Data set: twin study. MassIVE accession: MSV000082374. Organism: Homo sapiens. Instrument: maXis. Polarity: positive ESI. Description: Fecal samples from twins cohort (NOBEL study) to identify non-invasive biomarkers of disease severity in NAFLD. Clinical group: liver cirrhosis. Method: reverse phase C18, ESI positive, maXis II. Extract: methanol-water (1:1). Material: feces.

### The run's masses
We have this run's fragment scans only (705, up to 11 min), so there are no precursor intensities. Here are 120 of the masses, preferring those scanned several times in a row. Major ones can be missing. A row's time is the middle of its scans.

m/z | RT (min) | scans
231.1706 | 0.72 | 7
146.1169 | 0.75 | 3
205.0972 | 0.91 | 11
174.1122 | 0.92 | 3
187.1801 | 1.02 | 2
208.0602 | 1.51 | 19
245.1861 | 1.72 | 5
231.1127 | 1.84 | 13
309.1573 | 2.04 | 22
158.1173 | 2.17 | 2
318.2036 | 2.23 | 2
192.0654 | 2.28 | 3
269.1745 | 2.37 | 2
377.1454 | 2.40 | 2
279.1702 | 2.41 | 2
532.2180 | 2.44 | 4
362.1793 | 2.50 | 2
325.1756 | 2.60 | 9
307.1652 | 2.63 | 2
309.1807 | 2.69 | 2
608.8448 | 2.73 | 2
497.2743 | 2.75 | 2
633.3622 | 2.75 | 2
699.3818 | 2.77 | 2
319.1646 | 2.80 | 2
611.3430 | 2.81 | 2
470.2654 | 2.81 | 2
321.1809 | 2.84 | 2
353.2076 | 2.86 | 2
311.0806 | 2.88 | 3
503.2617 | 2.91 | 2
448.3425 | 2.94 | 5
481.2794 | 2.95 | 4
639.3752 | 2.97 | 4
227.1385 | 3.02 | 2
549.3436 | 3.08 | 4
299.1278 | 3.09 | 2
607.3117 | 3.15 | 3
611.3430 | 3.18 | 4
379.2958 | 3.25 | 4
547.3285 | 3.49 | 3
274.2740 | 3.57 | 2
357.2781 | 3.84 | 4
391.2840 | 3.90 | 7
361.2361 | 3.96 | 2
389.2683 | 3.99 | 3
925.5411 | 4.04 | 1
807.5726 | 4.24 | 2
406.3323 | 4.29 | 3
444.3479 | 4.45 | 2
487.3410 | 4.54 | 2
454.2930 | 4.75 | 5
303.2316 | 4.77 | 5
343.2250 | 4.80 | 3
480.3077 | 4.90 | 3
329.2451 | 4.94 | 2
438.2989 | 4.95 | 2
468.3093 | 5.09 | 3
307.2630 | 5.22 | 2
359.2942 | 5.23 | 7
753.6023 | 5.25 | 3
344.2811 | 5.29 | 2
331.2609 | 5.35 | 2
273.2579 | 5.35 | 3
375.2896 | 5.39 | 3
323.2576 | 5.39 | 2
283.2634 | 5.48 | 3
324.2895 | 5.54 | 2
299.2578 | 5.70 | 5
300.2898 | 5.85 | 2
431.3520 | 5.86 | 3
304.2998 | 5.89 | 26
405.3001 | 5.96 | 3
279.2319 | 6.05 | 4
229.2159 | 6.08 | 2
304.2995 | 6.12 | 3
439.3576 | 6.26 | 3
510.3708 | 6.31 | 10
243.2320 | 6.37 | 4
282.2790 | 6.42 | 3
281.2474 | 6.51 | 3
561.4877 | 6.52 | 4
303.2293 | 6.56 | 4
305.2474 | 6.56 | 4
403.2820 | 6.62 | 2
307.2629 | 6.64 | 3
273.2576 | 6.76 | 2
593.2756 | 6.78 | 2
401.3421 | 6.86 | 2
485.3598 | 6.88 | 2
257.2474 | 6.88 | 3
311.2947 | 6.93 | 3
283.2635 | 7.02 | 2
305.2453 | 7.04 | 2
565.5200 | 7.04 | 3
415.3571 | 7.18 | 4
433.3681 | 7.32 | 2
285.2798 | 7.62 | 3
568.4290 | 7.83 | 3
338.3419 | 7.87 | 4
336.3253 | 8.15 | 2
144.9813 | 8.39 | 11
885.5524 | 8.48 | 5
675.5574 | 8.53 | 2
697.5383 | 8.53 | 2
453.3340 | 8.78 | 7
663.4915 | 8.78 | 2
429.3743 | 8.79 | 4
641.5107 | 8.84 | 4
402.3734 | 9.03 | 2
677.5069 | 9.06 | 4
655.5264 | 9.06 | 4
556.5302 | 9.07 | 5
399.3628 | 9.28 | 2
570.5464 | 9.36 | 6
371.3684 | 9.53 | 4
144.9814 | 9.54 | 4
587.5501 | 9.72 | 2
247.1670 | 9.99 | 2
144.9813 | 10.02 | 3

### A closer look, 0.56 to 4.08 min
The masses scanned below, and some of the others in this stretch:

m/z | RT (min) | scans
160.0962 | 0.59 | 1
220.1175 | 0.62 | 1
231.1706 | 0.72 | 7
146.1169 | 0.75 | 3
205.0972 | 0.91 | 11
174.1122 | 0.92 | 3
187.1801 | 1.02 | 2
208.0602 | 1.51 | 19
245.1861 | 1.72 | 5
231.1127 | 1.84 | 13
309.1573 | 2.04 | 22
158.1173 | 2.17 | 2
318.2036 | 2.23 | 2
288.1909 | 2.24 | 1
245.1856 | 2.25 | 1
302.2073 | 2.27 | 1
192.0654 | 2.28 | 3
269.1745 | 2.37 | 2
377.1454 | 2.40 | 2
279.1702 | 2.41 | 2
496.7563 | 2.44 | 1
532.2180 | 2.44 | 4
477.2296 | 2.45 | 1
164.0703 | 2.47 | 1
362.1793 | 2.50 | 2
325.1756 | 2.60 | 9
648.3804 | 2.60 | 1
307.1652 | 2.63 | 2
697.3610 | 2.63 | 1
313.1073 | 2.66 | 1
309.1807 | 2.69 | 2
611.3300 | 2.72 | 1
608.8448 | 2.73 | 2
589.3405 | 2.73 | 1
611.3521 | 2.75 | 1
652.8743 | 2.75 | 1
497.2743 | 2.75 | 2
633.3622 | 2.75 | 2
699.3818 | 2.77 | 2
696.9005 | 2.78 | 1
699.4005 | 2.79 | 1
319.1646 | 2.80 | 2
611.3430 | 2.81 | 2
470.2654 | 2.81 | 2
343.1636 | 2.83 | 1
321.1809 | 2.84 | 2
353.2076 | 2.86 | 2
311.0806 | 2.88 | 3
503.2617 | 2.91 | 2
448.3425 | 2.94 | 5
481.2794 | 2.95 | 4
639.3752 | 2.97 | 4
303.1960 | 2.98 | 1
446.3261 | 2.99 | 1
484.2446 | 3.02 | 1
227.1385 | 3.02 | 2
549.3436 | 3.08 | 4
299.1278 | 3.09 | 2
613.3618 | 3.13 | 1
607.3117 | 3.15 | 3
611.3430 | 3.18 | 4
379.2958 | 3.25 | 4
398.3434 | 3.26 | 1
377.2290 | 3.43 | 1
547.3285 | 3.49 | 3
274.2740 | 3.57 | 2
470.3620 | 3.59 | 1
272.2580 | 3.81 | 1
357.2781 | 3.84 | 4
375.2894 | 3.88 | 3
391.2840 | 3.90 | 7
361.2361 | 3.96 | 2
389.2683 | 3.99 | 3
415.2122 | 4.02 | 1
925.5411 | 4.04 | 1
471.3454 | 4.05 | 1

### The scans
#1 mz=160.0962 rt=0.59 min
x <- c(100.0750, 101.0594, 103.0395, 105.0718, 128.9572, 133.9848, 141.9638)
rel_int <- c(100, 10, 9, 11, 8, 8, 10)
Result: Tentatively C2:0 N-Acyl 5-aminovaleric acid, CC(=O)NCCCCC(=O)O (C7H13NO3, [M+H]+).
Possible structures for C7H13NO3 [M+H]+ (probability): C2:0 N-Acyl 5-aminovaleric acid, CC(=O)NCCCCC(=O)O, p=0.53; other, p=0.47
Assigned peaks: 100.0750 = C5H10NO+ (C2H4O2 lost); 101.0594 = C5H9O2+ (C2H5NO lost); 103.0395 = C4H7O3+ (C3H7N lost)

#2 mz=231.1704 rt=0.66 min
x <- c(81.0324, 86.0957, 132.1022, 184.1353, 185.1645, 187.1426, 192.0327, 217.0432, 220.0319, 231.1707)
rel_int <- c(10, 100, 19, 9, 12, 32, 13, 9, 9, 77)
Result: C11H23N2O3+; most likely C11H22N2O3 as [M+H]+. No structure assigned. Class: Carboxylic acids and derivatives.
Assigned peaks: 81.0324 = C5H5O+; 86.0957 = C5H12N+ (C6H11NO3 lost); 132.1022 = C6H14NO2+ (C5H9NO lost); 185.1645 = C10H21N2O+ (CH2O2 lost); 187.1426 = C9H19N2O2+ (C2H4O lost); 231.1707 = precursor

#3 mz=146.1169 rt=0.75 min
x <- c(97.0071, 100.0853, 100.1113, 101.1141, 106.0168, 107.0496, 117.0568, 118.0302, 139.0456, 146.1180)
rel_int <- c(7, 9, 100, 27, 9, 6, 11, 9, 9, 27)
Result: Tentative composition C7H16NO2+. Class: Carboxylic acids and derivatives.
Assigned peaks: 100.1113 = C6H14N+ (CH2O2 lost); 146.1180 = precursor

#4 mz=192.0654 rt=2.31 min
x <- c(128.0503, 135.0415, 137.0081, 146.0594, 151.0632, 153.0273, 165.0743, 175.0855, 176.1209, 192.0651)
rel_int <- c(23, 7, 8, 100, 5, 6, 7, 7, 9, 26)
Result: C10H10NO3+; most likely C10H9NO3 as [M+H]+. No structure assigned.
Possible structures for C10H9NO3 [M+H]+ (probability): (2-oxo-2,3-dihydro-1H-indol-3-yl)acetic acid, O=C(O)CC1C(O)=Nc2ccccc21, p=0.35; 2-(3-hydroxy-2H-isoindol-1-yl)acetic acid, O=C(O)Cc1[nH]c(O)c2ccccc12, p=0.05; other, p=0.60
Assigned peaks: 146.0594 = C9H8NO+ (CH2O2 lost); 192.0651 = precursor

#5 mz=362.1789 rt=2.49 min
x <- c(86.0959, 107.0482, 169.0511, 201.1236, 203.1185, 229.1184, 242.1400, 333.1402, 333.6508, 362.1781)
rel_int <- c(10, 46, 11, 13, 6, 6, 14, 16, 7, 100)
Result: Low-mass fragments fit 86.0959 C5H12N+. Possible markers: 86.0959 (leucine or isoleucine immonium).

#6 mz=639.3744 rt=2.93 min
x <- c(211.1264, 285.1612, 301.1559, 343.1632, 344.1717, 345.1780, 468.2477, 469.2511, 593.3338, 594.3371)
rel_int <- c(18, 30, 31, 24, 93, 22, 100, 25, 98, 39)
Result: C35H51N4O7+; most likely C35H50N4O7 as [M+H]+. No structure assigned. Class: Tetrapyrroles and derivatives.
Assigned peaks: 285.1612 = C22H21+; 343.1632 = C19H23N2O4+; 344.1717 = C19H24N2O4+•; 468.2477 = C26H34N3O5+ (C9H17NO2 lost); 593.3338 = C33H45N4O6+ (C2H6O lost)

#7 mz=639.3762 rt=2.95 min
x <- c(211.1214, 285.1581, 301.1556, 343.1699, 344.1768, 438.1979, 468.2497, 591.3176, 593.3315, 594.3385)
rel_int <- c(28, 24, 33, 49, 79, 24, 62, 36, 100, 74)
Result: C35H51N4O7+; most likely C35H50N4O7 as [M+H]+. No structure assigned. Class: Tetrapyrroles and derivatives. A better scan would help confirm this.
Assigned peaks: 211.1214 = C14H15N2+; 285.1581 = C17H21N2O2+; 301.1556 = C20H19N3+•; 343.1699 = C24H23O2+; 344.1768 = C24H24O2+•; 438.1979 = C24H28N3O5+; 468.2497 = C26H34N3O5+ (C9H17NO2 lost); 591.3176 = C33H43N4O6+; 593.3315 = C33H45N4O6+ (C2H6O lost)

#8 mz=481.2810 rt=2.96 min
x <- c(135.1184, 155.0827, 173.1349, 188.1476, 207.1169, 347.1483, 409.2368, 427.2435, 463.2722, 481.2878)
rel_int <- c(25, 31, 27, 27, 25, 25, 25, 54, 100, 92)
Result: No annotation.

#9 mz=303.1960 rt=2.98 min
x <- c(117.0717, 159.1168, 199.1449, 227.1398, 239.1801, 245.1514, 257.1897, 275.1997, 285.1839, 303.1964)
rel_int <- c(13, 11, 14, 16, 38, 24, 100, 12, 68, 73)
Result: The ion is C19H27O3+.
Possible structures for C19H26O3 [M+H]+ (probability): CC1(C(=O)O)CCCC2(C)C3=CCC4CC3(CCC12)CC4=O, p=0.16; CC12CCCC3(COC1=O)C1CCC4CC1(CCC23)CC4=O, p=0.08; other, p=0.76
Assigned peaks: 159.1168 = C12H15+ (C7H12O3 lost); 245.1514 = C16H21O2+ (C3H6O lost); 257.1897 = C18H25O+ (CH2O2 lost); 275.1997 = C18H27O2+ (CO lost); 285.1839 = C19H25O2+ (H2O lost); 303.1964 = precursor

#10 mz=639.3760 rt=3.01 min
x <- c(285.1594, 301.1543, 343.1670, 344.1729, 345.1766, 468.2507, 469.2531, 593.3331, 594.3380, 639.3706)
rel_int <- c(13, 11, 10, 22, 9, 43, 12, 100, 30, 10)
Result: C35H51N4O7+; most likely C35H50N4O7 as [M+H]+. No structure assigned. Class: Tetrapyrroles and derivatives.
Assigned peaks: 285.1594 = C17H21N2O2+; 301.1543 = C17H21N2O3+; 343.1670 = C24H23O2+; 344.1729 = C22H22N3O+; 468.2507 = C26H34N3O5+ (C9H17NO2 lost); 593.3331 = C33H45N4O6+ (C2H6O lost); 639.3706 = precursor

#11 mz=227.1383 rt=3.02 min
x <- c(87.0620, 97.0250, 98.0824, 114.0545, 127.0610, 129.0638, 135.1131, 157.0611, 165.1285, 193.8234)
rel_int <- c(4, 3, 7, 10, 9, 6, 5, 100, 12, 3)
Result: Tentatively pentobarbital, CCCC(C)C1(CC)C(=O)NC(=O)NC1=O (C11H18N2O3, [M+H]+). A better scan would help confirm this.
Possible structures for C11H18N2O3 [M+H]+ (probability): pentobarbital, CCCC(C)C1(CC)C(=O)NC(=O)NC1=O, p=0.54; 5-ethyl-5-pentan-3-yl-1,3-diazinane-2,4,6-trione, CCC(CC)C1(CC)C(=O)NC(=O)NC1=O, p=0.05; Amobarbital, CCC1(CCC(C)C)C(=O)N=C(O)NC1=O, p=0.05; 5-ethyl-1-pentan-2-yl-1,3-diazinane-2,4,6-trione, CCCC(C)N1C(=O)NC(=O)C(CC)C1=O, p=0.04; other, p=0.32
Assigned peaks: 114.0545 = C5H8NO2+ (C6H11NO lost); 135.1131 = C5H15N2O2+ (C6H4O lost); 157.0611 = C6H9N2O3+ (C5H10 lost)

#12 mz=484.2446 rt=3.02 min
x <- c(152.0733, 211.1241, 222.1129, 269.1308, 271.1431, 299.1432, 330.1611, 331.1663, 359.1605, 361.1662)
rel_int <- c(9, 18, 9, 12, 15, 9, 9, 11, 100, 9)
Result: Unassigned.

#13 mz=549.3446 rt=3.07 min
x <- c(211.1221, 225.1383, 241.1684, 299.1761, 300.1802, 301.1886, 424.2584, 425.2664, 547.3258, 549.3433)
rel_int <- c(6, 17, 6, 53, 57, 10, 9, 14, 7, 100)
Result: C32H45N4O4+; most likely C32H44N4O4 as [M+H]+. No structure assigned. Class: Tetrapyrroles and derivatives. A better scan would help confirm this.
Assigned peaks: 211.1221 = C14H15N2+; 225.1383 = C15H17N2+; 241.1684 = C16H21N2+; 299.1761 = C18H23N2O2+; 300.1802 = C18H24N2O2+•; 301.1886 = C18H25N2O2+; 424.2584 = C25H34N3O3+ (C7H11NO lost); 425.2664 = C27H37O4+ (C5H8N4 lost); 549.3433 = precursor

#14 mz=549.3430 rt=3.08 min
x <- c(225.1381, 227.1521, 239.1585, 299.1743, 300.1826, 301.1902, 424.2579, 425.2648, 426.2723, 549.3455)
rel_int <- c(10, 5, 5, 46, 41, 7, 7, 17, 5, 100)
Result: C32H45N4O4+; most likely C32H44N4O4 as [M+H]+. No structure assigned. Class: Tetrapyrroles and derivatives. A better scan would help confirm this.
Assigned peaks: 225.1381 = C15H17N2+; 227.1521 = C15H19N2+; 299.1743 = C18H23N2O2+; 300.1826 = C18H24N2O2+•; 301.1902 = C18H25N2O2+; 424.2579 = C25H34N3O3+ (C7H11NO lost); 425.2648 = C27H37O4+ (C5H8N4 lost); 426.2723 = C25H36N3O3+ (C7H9NO lost); 549.3455 = precursor

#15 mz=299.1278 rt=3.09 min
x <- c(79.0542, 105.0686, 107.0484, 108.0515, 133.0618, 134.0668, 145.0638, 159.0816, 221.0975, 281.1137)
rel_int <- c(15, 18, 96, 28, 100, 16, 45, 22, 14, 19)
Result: The ion is C18H19O4+.

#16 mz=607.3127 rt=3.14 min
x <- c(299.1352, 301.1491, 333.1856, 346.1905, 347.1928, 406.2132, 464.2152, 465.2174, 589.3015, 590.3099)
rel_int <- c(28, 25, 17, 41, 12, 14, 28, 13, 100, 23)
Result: Tentative composition C33H43N4O7+. Class: Tetrapyrroles and derivatives. A better scan would help confirm this.
Assigned peaks: 301.1491 = C12H21N4O5+; 333.1856 = C23H25O2+; 346.1905 = C22H24N3O+; 464.2152 = C26H30N3O5+ (C7H13NO2 lost); 589.3015 = C33H41N4O6+ (H2O lost); 590.3099 = C33H42N4O6+•

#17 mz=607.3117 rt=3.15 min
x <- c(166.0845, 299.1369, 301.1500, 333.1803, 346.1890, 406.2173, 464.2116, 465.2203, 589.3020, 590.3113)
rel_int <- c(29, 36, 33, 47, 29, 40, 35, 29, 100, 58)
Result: Tentative composition C33H43N4O7+. Class: Tetrapyrroles and derivatives. A better scan would help confirm this.
Assigned peaks: 166.0845 = C7H10N4O+•; 299.1369 = C17H19N2O3+; 301.1500 = C12H21N4O5+; 333.1803 = C18H25N2O4+; 346.1890 = C22H24N3O+; 406.2173 = C20H30N4O5+•; 589.3020 = C33H41N4O6+ (H2O lost); 590.3113 = C33H42N4O6+•

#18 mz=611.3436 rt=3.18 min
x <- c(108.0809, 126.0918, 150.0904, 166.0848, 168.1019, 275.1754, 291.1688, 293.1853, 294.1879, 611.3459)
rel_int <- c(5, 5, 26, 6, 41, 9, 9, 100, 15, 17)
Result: Tentative composition C33H47N4O7+. Class: Tetrapyrroles and derivatives.
Assigned peaks: 108.0809 = C7H10N+; 126.0918 = C7H12NO+; 150.0904 = C9H12NO+; 166.0848 = C9H12NO2+; 168.1019 = C9H14NO2+; 275.1754 = C16H23N2O2+; 291.1688 = C16H23N2O3+; 293.1853 = C16H25N2O3+; 611.3459 = precursor

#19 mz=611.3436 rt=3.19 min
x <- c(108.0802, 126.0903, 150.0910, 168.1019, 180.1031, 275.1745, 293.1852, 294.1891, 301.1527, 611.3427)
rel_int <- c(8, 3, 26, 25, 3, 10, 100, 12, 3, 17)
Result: Tentative composition C33H47N4O7+.
Assigned peaks: 108.0802 = C7H10N+; 150.0910 = C9H12NO+; 168.1019 = C9H14NO2+; 275.1745 = C16H23N2O2+; 293.1852 = C16H25N2O3+; 611.3427 = precursor

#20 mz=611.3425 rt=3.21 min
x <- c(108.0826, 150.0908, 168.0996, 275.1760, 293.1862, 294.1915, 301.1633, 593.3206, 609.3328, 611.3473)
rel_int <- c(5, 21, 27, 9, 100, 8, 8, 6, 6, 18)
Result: C33H47N4O7+; most likely C33H46N4O7 as [M+H]+. No structure assigned. Class: Tetrapyrroles and derivatives. A better scan would help confirm this.
Assigned peaks: 150.0908 = C9H12NO+; 168.0996 = C7H12N4O+•; 275.1760 = C16H23N2O2+; 293.1862 = C16H25N2O3+; 611.3473 = precursor

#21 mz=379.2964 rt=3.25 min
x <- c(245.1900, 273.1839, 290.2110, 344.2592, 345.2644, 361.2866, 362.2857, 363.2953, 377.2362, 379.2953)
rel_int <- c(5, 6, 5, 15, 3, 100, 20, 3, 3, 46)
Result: Tentative composition C22H39N2O3+. A better scan would help confirm this.

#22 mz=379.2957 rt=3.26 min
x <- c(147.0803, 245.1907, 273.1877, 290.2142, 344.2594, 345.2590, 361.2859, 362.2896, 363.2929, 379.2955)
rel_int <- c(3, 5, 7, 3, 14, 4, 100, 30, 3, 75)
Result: C22H39N2O3+; most likely C22H38N2O3 as [M+H]+. No structure assigned.
Assigned peaks: 245.1907 = C17H25O+ (C5H14N2O2 lost); 361.2859 = C22H37N2O2+ (H2O lost); 379.2955 = precursor

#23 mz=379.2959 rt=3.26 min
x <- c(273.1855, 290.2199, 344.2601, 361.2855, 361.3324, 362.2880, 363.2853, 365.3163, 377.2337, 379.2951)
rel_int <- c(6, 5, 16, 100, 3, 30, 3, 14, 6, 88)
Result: Tentative composition C22H39N2O3+. A better scan would help confirm this.
Assigned peaks: 361.2855 = C22H37N2O2+ (H2O lost); 379.2951 = precursor

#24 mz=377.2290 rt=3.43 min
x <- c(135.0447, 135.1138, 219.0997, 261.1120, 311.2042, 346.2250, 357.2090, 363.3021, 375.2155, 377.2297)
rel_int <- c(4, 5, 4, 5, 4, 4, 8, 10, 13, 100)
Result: Not annotated.

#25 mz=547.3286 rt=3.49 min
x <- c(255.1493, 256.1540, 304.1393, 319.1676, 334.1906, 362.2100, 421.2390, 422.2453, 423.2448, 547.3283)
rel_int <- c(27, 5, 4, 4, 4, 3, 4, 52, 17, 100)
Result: C32H43N4O4+; most likely C32H42N4O4 as [M+H]+. No structure assigned. Class: Tetrapyrroles and derivatives.
Assigned peaks: 255.1493 = C16H19N2O+; 319.1676 = C22H23O2+; 334.1906 = C21H24N3O+; 362.2100 = C24H28NO2+ (C8H15N3O2 lost); 422.2453 = C30H32NO+; 547.3283 = precursor

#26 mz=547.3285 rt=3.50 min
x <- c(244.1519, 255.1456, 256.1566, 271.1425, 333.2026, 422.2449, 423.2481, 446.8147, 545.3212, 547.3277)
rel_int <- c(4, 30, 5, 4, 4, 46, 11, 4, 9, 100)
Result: C32H43N4O4+; most likely C32H42N4O4 as [M+H]+. No structure assigned. Class: Tetrapyrroles and derivatives. A better scan would help confirm this.
Assigned peaks: 256.1566 = C16H20N2O+•; 271.1425 = C16H19N2O2+

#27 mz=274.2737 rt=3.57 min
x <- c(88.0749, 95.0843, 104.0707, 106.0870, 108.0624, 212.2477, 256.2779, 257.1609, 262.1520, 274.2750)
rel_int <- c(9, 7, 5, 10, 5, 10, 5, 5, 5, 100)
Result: The ion is C16H36NO2+.

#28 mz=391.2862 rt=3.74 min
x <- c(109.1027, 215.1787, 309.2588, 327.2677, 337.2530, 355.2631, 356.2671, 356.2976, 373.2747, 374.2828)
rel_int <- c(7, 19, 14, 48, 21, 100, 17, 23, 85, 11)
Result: [M+H]+ of C24H38O4; a weak lead is 12-Ketolithocholic acid, CC(CCC(=O)O)C1CCC2C3CCC4CC(O)CCC4(C)C3CC(=O)C12C or something close to it. Class: Steroids and steroid derivatives.
Possible structures for C24H38O4 [M+H]+ (probability): 12-Ketolithocholic acid, CC(CCC(=O)O)C1CCC2C3CCC4CC(O)CCC4(C)C3CC(=O)C12C, p=0.23; 3beta-Hydroxy-11-oxo-5beta-cholan-24-oic Acid, CC(CCC(=O)O)C1CCC2C3CCC4CC(O)CCC4(C)C3C(=O)CC12C, p=0.08; 3a,7k-chenodeoxy-cholic-acid, CC(CCC(=O)O)C1CCC2C3C(=O)CC4CC(O)CCC4(C)C3CCC12C, p=0.05; other, p=0.64
Assigned peaks: 215.1787 = C16H23+ (C8H16O4 lost); 327.2677 = C23H35O+ (CH2O2 + H2O lost); 337.2530 = C24H33O+ (3 H2O lost); 355.2631 = C24H35O2+ (2 H2O lost); 373.2747 = C24H37O3+ (H2O lost)

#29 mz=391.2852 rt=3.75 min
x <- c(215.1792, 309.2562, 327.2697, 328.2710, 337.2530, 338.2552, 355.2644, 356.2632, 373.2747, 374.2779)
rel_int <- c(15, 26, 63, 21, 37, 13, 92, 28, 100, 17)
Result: The ion is C24H39O4+. A better scan would help confirm this.

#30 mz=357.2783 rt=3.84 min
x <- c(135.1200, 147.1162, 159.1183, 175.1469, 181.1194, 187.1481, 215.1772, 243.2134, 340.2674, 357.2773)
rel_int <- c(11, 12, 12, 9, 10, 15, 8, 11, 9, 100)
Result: The ion is C24H37O2+.

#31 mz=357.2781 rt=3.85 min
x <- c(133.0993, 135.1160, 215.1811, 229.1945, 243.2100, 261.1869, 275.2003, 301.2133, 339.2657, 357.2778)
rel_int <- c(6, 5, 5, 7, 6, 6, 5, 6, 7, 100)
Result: The ion is C24H37O2+.

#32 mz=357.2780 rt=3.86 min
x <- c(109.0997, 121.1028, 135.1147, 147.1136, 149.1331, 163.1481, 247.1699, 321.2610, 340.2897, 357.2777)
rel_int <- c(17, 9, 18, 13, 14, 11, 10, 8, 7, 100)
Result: The ion is C24H37O2+.

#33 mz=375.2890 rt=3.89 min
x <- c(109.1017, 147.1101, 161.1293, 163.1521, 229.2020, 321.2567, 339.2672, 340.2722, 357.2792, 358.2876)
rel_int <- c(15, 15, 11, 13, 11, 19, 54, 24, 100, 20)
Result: The ion is C24H39O3+. Class: Steroids and steroid derivatives.
Assigned peaks: 109.1017 = C8H13+; 321.2567 = C24H33+ (3 H2O lost); 339.2672 = C24H35O+ (2 H2O lost); 357.2792 = C24H37O2+ (H2O lost); 358.2876 = C24H38O2+•

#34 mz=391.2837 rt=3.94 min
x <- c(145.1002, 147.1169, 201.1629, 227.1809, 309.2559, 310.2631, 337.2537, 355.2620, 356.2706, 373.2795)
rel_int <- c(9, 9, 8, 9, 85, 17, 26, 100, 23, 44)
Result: Tentatively 12-Ketolithocholic acid, CC(CCC(=O)O)C1CCC2C3CCC4CC(O)CCC4(C)C3CC(=O)C12C (C24H38O4, [M+H]+). Class: Steroids and steroid derivatives.
Possible structures for C24H38O4 [M+H]+ (probability): 12-Ketolithocholic acid, CC(CCC(=O)O)C1CCC2C3CCC4CC(O)CCC4(C)C3CC(=O)C12C, p=0.57; CC(CCC(=O)O)C1CCC2C3CCC4CCCCC4(C)C3C(=O)C(O)C12C, p=0.07; 3beta-Hydroxy-11-oxo-5beta-cholan-24-oic Acid, CC(CCC(=O)O)C1CCC2C3CCC4CC(O)CCC4(C)C3C(=O)CC12C, p=0.04; 3a,7k-chenodeoxy-cholic-acid, CC(CCC(=O)O)C1CCC2C3C(=O)CC4CC(O)CCC4(C)C3CCC12C, p=0.04; 7beta-Hydroxy-12-oxo-5beta-cholan-24-oic Acid, CC(CCC(=O)O)C1CCC2C3C(O)CC4CCCCC4(C)C3CC(=O)C12C, p=0.04; other, p=0.24
Assigned peaks: 145.1002 = C11H13+; 147.1169 = C11H15+; 201.1629 = C15H21+ (C9H18O4 lost); 309.2559 = C23H33+; 310.2631 = C23H34+•; 355.2620 = C24H35O2+ (2 H2O lost); 356.2706 = C24H36O2+•

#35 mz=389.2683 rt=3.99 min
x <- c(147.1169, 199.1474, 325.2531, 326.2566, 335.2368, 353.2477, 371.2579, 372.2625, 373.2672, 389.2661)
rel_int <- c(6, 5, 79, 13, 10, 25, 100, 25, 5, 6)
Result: [M+H]+ of C24H36O4; a weak lead is 3,12-Diketocholanic acid, CC(CCC(=O)O)C1CCC2C3CCC4CC(=O)CCC4(C)C3CC(=O)C12C or something close to it. Class: Steroids and steroid derivatives.
Possible structures for C24H36O4 [M+H]+ (probability): 3,12-Diketocholanic acid, CC(CCC(=O)O)C1CCC2C3CCC4CC(=O)CCC4(C)C3CC(=O)C12C, p=0.32; 7,12-Dioxo-5beta-cholan-24-oic acid, CC(CCC(=O)O)C1CCC2C3C(=O)CC4CCCCC4(C)C3CC(=O)C12C, p=0.05; other, p=0.63
Assigned peaks: 147.1169 = C11H15+; 199.1474 = C15H19+ (C9H18O4 lost); 325.2531 = C23H33O+ (CH2O2 + H2O lost); 335.2368 = C24H31O+ (3 H2O lost); 353.2477 = C24H33O2+ (2 H2O lost); 371.2579 = C24H35O3+ (H2O lost)

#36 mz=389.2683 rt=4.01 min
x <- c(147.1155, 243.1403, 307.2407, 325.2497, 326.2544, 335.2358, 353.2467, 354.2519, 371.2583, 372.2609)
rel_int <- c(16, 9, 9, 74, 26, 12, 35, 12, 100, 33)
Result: [M+H]+ of C24H36O4; a weak lead is 3,12-Diketocholanic acid, CC(CCC(=O)O)C1CCC2C3CCC4CC(=O)CCC4(C)C3CC(=O)C12C or something close to it. Class: Steroids and steroid derivatives.
Possible structures for C24H36O4 [M+H]+ (probability): 3,12-Diketocholanic acid, CC(CCC(=O)O)C1CCC2C3CCC4CC(=O)CCC4(C)C3CC(=O)C12C, p=0.32; 7,12-Dioxo-5beta-cholan-24-oic acid, CC(CCC(=O)O)C1CCC2C3C(=O)CC4CCCCC4(C)C3CC(=O)C12C, p=0.05; other, p=0.63
Assigned peaks: 147.1155 = C11H15+; 307.2407 = C23H31+; 325.2497 = C23H33O+ (CH2O2 + H2O lost); 335.2358 = C24H31O+ (3 H2O lost); 353.2467 = C24H33O2+ (2 H2O lost); 371.2583 = C24H35O3+ (H2O lost)

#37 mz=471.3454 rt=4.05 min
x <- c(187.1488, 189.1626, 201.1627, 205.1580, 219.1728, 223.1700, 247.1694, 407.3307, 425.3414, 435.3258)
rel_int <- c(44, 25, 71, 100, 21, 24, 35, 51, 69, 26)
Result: The ion is C30H47O4+. Class: Prenol lipids.
Assigned peaks: 189.1626 = C14H21+; 201.1627 = C15H21+; 205.1580 = C14H21O+; 219.1728 = C15H23O+; 247.1694 = C16H23O2+; 407.3307 = C29H43O+ (CH2O2 + H2O lost); 425.3414 = C29H45O2+ (CH2O2 lost); 435.3258 = C30H43O2+ (2 H2O lost)

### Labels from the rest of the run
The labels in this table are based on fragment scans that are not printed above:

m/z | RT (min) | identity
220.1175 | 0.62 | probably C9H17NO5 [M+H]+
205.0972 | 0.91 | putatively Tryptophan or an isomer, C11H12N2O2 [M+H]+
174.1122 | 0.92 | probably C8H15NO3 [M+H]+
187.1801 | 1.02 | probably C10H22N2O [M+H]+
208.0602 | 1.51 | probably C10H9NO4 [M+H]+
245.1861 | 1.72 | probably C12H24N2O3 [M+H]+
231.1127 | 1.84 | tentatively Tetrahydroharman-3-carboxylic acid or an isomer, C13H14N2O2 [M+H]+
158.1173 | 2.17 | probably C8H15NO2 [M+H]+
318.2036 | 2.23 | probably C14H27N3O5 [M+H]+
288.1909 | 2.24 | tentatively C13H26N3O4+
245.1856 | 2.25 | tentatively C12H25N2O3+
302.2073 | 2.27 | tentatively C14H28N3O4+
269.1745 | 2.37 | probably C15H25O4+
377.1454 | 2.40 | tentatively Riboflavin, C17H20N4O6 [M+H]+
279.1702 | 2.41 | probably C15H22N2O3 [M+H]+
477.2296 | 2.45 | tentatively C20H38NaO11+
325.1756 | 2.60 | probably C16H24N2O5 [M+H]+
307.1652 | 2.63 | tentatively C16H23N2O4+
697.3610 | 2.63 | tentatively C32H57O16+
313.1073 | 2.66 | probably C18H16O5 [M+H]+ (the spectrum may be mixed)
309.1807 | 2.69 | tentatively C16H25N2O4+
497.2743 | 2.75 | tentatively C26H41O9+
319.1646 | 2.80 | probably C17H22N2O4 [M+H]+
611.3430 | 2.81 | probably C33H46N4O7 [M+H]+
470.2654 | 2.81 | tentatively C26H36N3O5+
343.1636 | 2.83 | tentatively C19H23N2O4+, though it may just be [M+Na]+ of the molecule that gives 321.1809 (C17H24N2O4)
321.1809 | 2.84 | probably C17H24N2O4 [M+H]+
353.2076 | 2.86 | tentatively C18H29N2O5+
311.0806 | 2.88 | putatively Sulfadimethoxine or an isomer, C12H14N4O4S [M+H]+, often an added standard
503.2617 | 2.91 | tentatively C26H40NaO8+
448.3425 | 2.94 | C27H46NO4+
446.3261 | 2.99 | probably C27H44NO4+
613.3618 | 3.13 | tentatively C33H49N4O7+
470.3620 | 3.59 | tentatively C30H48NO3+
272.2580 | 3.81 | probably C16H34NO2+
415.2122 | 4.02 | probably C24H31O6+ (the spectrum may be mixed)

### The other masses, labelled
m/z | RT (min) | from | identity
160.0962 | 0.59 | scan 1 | tentatively C2:0 N-Acyl 5-aminovaleric acid, C7H13NO3 [M+H]+
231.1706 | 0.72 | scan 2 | probably C11H22N2O3 [M+H]+
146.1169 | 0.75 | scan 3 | tentatively C7H16NO2+
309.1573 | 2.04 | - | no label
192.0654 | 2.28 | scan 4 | probably C10H9NO3 [M+H]+
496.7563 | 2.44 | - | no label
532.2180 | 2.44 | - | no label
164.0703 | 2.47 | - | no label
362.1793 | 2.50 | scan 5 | no label
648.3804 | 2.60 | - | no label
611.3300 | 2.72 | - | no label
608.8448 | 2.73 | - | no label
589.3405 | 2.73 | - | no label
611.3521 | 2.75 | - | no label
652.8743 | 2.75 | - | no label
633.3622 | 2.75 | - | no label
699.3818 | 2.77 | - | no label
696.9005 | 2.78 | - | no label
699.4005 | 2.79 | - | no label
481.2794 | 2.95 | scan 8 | no label
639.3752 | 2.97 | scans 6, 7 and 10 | probably C35H50N4O7 [M+H]+
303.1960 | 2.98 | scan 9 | C19H27O3+
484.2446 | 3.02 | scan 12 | no label
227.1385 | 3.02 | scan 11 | tentatively pentobarbital, C11H18N2O3 [M+H]+
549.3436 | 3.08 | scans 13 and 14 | probably C32H44N4O4 [M+H]+
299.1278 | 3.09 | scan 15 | probably C18H19O4+
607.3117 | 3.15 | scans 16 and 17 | tentatively C33H43N4O7+
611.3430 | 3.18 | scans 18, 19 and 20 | probably C33H46N4O7 [M+H]+
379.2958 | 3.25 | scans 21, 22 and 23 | probably C22H38N2O3 [M+H]+
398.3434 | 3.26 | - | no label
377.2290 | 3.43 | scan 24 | no label
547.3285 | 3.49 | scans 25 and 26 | probably C32H42N4O4 [M+H]+
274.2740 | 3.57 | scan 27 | probably C16H36NO2+
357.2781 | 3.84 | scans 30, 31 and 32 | probably C24H37O2+
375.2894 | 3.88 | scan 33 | C24H39O3+
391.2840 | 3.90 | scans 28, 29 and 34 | tentatively 12-Ketolithocholic acid or an isomer, C24H38O4 [M+H]+
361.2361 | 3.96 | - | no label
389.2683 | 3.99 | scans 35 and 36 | tentatively 3,12-Diketocholanic acid or an isomer, C24H36O4 [M+H]+
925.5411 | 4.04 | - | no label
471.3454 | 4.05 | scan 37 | C30H47O4+